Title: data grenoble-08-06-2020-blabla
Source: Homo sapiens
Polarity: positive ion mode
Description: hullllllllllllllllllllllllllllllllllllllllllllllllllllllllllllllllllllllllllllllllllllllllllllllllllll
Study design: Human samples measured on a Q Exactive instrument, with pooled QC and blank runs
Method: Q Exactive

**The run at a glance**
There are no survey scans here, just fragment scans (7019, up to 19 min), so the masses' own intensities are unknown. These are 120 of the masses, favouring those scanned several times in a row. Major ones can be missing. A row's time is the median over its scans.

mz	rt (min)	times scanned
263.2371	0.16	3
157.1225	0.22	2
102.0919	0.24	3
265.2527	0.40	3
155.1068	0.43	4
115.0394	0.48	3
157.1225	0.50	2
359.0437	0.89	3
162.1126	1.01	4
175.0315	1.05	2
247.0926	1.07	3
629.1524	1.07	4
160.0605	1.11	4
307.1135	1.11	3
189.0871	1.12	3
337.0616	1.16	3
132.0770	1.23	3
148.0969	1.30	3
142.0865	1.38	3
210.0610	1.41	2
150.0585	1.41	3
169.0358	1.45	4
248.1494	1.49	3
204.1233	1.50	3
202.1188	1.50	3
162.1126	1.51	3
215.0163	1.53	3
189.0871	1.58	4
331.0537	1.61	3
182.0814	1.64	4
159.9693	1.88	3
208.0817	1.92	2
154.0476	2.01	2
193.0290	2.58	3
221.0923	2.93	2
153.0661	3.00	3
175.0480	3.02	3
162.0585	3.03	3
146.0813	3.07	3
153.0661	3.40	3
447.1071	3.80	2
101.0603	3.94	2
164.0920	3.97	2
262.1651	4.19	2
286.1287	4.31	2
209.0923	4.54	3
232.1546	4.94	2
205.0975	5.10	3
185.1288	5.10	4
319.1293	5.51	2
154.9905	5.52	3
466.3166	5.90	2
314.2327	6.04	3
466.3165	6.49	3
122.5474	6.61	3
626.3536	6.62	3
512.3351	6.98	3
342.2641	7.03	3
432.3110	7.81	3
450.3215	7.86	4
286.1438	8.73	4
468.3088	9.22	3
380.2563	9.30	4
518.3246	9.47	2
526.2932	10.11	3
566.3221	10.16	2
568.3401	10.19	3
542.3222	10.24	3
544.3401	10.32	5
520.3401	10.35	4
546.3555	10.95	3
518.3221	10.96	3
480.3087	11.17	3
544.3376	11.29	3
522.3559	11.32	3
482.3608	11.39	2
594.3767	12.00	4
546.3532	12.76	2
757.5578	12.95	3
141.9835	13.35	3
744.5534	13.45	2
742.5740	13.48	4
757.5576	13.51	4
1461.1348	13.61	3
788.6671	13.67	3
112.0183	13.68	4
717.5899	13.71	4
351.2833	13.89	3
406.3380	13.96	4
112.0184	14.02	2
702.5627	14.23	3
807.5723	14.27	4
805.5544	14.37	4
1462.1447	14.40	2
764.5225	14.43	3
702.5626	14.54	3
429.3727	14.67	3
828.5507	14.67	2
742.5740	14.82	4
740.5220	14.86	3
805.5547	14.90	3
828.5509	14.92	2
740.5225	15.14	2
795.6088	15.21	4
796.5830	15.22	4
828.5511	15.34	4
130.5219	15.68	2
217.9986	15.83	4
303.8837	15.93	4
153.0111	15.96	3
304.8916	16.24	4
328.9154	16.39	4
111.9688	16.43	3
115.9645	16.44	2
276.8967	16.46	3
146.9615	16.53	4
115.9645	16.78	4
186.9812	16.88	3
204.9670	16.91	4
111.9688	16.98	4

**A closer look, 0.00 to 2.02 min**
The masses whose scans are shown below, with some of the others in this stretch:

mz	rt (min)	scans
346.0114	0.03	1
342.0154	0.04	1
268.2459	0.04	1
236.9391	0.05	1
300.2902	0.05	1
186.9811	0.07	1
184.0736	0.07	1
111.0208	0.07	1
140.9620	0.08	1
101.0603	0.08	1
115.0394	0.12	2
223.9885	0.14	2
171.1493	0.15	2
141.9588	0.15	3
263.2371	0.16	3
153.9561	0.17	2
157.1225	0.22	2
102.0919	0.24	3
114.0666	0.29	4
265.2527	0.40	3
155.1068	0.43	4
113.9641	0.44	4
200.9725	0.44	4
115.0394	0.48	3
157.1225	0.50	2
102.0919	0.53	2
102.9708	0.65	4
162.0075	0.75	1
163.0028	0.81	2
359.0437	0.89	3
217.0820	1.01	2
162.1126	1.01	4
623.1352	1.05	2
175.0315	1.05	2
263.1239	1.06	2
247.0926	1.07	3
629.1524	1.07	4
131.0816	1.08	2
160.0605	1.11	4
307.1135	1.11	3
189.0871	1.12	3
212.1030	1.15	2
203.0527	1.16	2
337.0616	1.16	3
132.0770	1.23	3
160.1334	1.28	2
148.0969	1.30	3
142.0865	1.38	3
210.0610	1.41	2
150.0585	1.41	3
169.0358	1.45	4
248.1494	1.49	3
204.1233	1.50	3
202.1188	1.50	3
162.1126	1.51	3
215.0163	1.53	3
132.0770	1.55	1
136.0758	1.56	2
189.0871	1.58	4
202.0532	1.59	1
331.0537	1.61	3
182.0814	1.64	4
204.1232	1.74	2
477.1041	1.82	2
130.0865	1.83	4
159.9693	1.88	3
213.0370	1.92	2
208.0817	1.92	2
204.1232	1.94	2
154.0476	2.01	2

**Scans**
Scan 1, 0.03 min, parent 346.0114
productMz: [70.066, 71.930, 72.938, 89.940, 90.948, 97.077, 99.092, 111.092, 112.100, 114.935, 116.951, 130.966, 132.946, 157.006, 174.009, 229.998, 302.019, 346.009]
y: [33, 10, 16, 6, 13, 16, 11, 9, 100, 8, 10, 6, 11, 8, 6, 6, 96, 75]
Likely iron adduct ion: FeC10H14N2O8+.

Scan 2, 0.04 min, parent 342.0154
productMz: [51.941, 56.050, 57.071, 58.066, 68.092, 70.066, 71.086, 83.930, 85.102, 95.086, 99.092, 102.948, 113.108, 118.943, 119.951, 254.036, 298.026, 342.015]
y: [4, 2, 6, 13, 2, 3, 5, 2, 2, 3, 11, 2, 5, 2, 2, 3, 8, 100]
Neutral losses: CO2 to 298.026. Fragments with one fitting formula: 113.108 C6H13N2+, 99.092 C5H11N2+, 95.086 C7H11+, 85.102 C6H13+, 71.086 C5H11+, 70.066 C4H8N+, 56.050 C3H6N+. Often a marker: 70.066 (proline immonium); isomers are possible.

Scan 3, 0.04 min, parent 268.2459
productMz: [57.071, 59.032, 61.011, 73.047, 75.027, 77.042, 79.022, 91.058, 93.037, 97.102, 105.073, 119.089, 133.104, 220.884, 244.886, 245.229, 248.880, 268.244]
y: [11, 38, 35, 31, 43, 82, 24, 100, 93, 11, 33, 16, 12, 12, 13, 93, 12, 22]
Fragments with one fitting formula: 57.071 C4H9+.

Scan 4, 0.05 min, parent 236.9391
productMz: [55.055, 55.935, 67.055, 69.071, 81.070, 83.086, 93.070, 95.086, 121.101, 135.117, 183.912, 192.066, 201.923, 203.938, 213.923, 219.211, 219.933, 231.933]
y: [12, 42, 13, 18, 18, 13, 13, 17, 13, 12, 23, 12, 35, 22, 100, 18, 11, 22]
Reads as inorganic or metal-containing ion. A better scan would help confirm this.

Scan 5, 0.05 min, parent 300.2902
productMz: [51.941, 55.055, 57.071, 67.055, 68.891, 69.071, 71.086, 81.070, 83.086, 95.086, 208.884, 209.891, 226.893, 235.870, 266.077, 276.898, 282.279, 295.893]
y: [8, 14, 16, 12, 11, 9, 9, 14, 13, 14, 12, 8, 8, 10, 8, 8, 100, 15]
The ion is C18H38NO2+.

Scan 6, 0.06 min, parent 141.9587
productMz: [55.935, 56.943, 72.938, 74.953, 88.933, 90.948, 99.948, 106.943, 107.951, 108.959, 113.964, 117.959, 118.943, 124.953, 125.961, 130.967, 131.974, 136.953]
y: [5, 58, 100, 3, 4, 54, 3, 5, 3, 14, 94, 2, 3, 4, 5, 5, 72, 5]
Reads as inorganic or metal-containing ion.

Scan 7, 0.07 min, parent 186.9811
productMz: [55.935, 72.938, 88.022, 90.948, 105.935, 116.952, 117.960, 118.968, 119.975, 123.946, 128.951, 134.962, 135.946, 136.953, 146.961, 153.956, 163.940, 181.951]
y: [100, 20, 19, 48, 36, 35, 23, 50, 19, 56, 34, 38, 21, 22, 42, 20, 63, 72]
Reads as inorganic or metal-containing ion.

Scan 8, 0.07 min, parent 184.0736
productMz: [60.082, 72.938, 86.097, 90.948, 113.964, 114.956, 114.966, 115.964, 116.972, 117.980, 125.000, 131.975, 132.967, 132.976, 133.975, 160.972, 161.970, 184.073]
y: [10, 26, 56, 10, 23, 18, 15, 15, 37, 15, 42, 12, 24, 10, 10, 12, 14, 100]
The ion is C5H15NO4P+. Some main peaks are unassigned, so the spectrum may be mixed.

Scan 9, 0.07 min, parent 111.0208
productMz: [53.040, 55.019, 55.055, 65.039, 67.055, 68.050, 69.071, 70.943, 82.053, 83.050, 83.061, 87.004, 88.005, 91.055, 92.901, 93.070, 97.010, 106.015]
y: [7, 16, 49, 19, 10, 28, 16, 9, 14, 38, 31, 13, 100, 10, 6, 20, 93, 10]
Fragments with one fitting formula: 55.019 C3H3O+.

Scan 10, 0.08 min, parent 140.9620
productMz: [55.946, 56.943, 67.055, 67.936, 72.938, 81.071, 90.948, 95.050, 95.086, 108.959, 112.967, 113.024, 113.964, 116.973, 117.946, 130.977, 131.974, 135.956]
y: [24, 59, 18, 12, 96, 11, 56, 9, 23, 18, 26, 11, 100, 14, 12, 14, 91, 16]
Reads as inorganic or metal-containing ion.

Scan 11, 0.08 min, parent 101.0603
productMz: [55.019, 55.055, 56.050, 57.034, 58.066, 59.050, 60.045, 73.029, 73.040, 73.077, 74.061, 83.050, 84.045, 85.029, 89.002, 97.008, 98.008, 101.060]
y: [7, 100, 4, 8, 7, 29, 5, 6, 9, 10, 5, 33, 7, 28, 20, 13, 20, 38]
Neutral losses: H2O to 83.050, C2H2O to 59.050, CH2O2 to 55.055. Fragments with one fitting formula: 85.029 C4H5O2+, 83.050 C5H7O+, 73.040 C2H5N2O+, 73.029 C3H5O2+, 60.045 C2H6NO+, 57.034 C3H5O+.

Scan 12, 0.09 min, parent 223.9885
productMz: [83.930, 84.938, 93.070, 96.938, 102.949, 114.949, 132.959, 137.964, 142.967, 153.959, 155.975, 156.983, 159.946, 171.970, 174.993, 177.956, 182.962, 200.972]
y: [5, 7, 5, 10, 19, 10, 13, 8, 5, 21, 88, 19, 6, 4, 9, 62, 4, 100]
Reads as inorganic or metal-containing ion.

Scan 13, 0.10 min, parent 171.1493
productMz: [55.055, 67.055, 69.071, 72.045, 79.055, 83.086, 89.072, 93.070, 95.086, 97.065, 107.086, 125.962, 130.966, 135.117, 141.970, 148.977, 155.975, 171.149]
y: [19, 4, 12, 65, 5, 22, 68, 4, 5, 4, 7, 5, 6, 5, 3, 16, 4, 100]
Ion C9H19N2O+, likely [M+H]+ of C9H18N2O; structure open.
Fragment ions: m/z 55.055 C4H7+; m/z 67.055 C5H7+; m/z 69.071 C5H9+; m/z 72.045 C3H6NO+ (loss of C6H13N); m/z 79.055 C6H7+; m/z 83.086 C6H11+ (loss of C3H8N2O); m/z 89.072 C3H9N2O+ (loss of C6H10); m/z 93.070 C7H9+; m/z 95.086 C7H11+ (loss of C2H8N2O); m/z 97.065 C6H9O+ (loss of C3H10N2); m/z 107.086 C8H11+; m/z 171.149 C9H19N2O+ precursor
Chance of each structure for C9H18N2O [M+H]+: 0.47 3-Cyclohexyl-1,1-dimethylurea, CN(C)C(=O)NC1CCCCC1; 0.53 not listed

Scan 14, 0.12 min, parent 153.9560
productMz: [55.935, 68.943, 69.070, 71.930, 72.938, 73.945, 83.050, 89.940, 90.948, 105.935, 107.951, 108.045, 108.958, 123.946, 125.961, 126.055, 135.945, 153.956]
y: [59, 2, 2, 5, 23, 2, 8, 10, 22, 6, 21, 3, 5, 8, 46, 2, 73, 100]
Likely iron adduct ion: FeC2H5NO2Na+.

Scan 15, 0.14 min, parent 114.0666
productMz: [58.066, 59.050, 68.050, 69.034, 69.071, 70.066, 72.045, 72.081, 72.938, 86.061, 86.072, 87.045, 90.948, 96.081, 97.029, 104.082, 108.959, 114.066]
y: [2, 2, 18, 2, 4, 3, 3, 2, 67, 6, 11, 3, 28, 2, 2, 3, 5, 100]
Ion formula probably C4H8N3O+.

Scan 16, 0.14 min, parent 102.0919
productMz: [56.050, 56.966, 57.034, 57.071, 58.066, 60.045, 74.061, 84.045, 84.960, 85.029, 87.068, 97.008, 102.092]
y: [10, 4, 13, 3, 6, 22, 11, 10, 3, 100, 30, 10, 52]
Ion formula probably C5H12NO+.

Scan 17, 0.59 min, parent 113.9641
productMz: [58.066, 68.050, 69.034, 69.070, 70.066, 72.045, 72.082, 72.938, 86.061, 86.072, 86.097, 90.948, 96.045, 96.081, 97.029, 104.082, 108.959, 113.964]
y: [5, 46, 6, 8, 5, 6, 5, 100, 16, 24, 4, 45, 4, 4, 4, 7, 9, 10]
Likely iron adduct ion: FeC2H4NO+.

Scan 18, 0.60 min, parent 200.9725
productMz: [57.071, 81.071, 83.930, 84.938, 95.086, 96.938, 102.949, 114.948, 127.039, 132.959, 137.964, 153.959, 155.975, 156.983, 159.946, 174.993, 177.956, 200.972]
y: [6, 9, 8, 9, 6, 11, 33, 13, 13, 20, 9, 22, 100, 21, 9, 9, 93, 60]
Reads as inorganic or metal-containing ion.

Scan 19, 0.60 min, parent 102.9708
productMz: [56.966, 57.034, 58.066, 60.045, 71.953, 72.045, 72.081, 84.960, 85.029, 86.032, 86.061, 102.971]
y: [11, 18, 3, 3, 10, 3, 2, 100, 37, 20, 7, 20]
Reads as inorganic or metal-containing ion. A better scan would help confirm this.

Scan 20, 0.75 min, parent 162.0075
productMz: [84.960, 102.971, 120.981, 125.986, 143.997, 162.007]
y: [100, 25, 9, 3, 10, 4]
Reads as inorganic or metal-containing ion.

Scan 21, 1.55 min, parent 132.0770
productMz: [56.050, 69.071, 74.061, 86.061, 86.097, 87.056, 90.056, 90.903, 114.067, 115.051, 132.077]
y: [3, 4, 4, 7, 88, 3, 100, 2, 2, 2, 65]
[M+H]+ of C4H9N3O2, probably Creatine, CN(CC(=O)O)C(=N)N.
Fragment ions: m/z 74.061 C3H8NO+ (loss of CH2N2O); m/z 90.056 C3H8NO2+ (loss of CH2N2); m/z 132.077 C4H10N3O2+ precursor
Chance of each structure for C4H9N3O2 [M+H]+: 0.87 Creatine, CN(CC(=O)O)C(=N)N; 0.13 not listed

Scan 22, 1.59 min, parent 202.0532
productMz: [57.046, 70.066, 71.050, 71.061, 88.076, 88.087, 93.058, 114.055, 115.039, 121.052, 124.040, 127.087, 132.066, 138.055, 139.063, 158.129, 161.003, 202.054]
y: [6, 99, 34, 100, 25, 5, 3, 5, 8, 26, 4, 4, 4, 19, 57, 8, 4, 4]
Ion formula probably C8H12NO3S+. The call may need more than this one scan.
Fragment ions: m/z 70.066 C4H8N+; m/z 71.050 C4H7O+; m/z 88.076 C4H10NO+; m/z 114.055 C5H8NO2+ (loss of C3H4OS); m/z 115.039 C5H7O3+ (loss of C3H5NS); m/z 121.052 C7H7NO+•; m/z 138.055 C7H8NO2+ (loss of CH4OS); m/z 139.063 C7H9NO2+•; m/z 202.054 C8H12NO3S+ precursor

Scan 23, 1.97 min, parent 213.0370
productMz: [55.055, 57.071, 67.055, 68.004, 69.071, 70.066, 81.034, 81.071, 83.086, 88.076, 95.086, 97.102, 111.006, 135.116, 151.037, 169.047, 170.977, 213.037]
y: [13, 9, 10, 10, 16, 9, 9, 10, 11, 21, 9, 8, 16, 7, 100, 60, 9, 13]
Ion C7H10NaO6+, likely [M+Na]+ of C7H10O6; structure open.
Fragment ions: m/z 55.055 C4H7+; m/z 57.071 C4H9+; m/z 67.055 C5H7+; m/z 81.034 C5H5O+; m/z 111.006 C3H4NaO3+; m/z 151.037 C6H8NaO3+ (loss of CH2O3); m/z 169.047 C6H10NaO4+ (loss of CO2); m/z 213.037 C7H10NaO6+ precursor
Chance of each structure for C7H10O6 [M+Na]+: 0.11 O=C(O)CC(=O)CC(O)CC(=O)O (in silico); 0.03 CC(=O)C(C(=O)O)C(O)CC(=O)O (in silico); 0.03 5-hydroxy-6-methoxy-3,6-dioxohexanoic acid, COC(=O)C(O)CC(=O)CC(=O)O; 0.83 not listed

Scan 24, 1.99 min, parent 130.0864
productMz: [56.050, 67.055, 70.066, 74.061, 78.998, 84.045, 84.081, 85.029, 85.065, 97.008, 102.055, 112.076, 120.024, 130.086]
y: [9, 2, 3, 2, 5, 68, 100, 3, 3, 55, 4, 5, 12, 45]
The ion is C6H12NO2+.
Fragment ions: m/z 56.050 C3H6N+ (loss of C3H6O2); m/z 84.045 C4H6NO+ (loss of C2H6O); m/z 84.081 C5H10N+ (loss of CH2O2); m/z 102.055 C4H8NO2+ (loss of C2H4); m/z 112.076 C6H10NO+ (loss of H2O); m/z 130.086 C6H12NO2+ precursor
Chance of each structure for C6H11NO2 [M+H]+: 0.29 Pipecolic acid, O=C(O)C1CCCCN1; 0.04 2-iminohexanoic acid, CCCCC(=N)C(=O)O; 0.03 2-imino-3-methylpentanoic acid, CCC(C)C(=N)C(=O)O; 0.64 not listed

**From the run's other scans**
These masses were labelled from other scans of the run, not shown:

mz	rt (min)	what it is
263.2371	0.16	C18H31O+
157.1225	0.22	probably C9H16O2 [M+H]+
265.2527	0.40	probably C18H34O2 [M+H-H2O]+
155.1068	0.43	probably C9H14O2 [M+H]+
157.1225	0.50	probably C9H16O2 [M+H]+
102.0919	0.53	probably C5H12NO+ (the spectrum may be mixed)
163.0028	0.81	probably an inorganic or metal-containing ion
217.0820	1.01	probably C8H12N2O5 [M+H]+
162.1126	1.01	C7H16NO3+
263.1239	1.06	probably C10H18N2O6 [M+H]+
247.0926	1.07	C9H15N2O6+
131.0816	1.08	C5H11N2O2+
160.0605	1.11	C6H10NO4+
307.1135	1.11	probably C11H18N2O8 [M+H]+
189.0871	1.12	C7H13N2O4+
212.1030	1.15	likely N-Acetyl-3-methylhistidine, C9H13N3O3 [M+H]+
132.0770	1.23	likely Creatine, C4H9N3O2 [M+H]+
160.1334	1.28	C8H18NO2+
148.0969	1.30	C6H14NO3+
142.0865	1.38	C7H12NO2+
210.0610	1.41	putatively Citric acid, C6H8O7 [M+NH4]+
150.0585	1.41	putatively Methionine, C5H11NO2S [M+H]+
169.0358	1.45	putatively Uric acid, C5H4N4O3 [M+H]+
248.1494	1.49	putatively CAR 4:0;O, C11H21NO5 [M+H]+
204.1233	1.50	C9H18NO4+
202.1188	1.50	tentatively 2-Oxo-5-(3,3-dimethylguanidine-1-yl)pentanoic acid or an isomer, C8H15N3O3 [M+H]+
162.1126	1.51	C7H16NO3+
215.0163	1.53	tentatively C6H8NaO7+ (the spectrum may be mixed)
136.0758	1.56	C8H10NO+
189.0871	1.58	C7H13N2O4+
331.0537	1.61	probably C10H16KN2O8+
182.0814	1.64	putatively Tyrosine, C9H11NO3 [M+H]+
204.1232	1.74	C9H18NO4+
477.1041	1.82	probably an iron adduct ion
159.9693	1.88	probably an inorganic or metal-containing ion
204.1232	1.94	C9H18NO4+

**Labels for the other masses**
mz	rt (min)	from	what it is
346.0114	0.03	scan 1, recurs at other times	probably an iron adduct ion (perhaps background, or a peak's tail)
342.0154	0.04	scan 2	unknown
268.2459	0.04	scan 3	unknown
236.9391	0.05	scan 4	probably an inorganic or metal-containing ion
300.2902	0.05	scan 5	probably C18H38NO2+
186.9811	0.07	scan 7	probably an inorganic or metal-containing ion
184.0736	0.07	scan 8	probably C5H15NO4P+ (the spectrum may be mixed)
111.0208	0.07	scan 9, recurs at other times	unknown (perhaps background, or a peak's tail)
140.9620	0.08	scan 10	probably an inorganic or metal-containing ion
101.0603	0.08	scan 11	unknown
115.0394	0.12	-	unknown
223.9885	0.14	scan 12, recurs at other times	probably an inorganic or metal-containing ion (perhaps background, or a peak's tail)
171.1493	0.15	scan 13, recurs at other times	probably C9H18N2O [M+H]+ (perhaps background, or a peak's tail)
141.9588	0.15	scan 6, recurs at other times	probably an inorganic or metal-containing ion (perhaps background, or a peak's tail)
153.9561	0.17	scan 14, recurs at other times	probably an iron adduct ion (perhaps background, or a peak's tail)
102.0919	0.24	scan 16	tentatively C5H12NO+
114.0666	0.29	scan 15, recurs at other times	tentatively C4H8N3O+ (perhaps background, or a peak's tail)
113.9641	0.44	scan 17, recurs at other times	probably an iron adduct ion (perhaps background, or a peak's tail)
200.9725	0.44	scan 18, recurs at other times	probably an inorganic or metal-containing ion (perhaps background, or a peak's tail)
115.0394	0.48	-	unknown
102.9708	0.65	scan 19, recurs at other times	probably an inorganic or metal-containing ion (perhaps background, or a peak's tail)
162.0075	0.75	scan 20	probably an inorganic or metal-containing ion
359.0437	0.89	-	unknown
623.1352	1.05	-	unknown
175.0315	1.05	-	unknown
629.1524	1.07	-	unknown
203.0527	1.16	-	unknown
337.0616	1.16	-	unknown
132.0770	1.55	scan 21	likely Creatine, C4H9N3O2 [M+H]+
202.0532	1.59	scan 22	tentatively C8H12NO3S+
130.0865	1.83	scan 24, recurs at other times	C6H12NO2+ (perhaps background, or a peak's tail)
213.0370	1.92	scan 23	probably C7H10O6 [M+Na]+
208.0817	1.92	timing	probably [M+NH4]+ of the molecule that gives 213.0370 (C7H10O6)
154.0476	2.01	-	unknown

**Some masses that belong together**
- At 1.92 min, 2 masses probably come from one molecule, C7H10O6: 213.0370 [M+Na]+ and 208.0817 [M+NH4]+.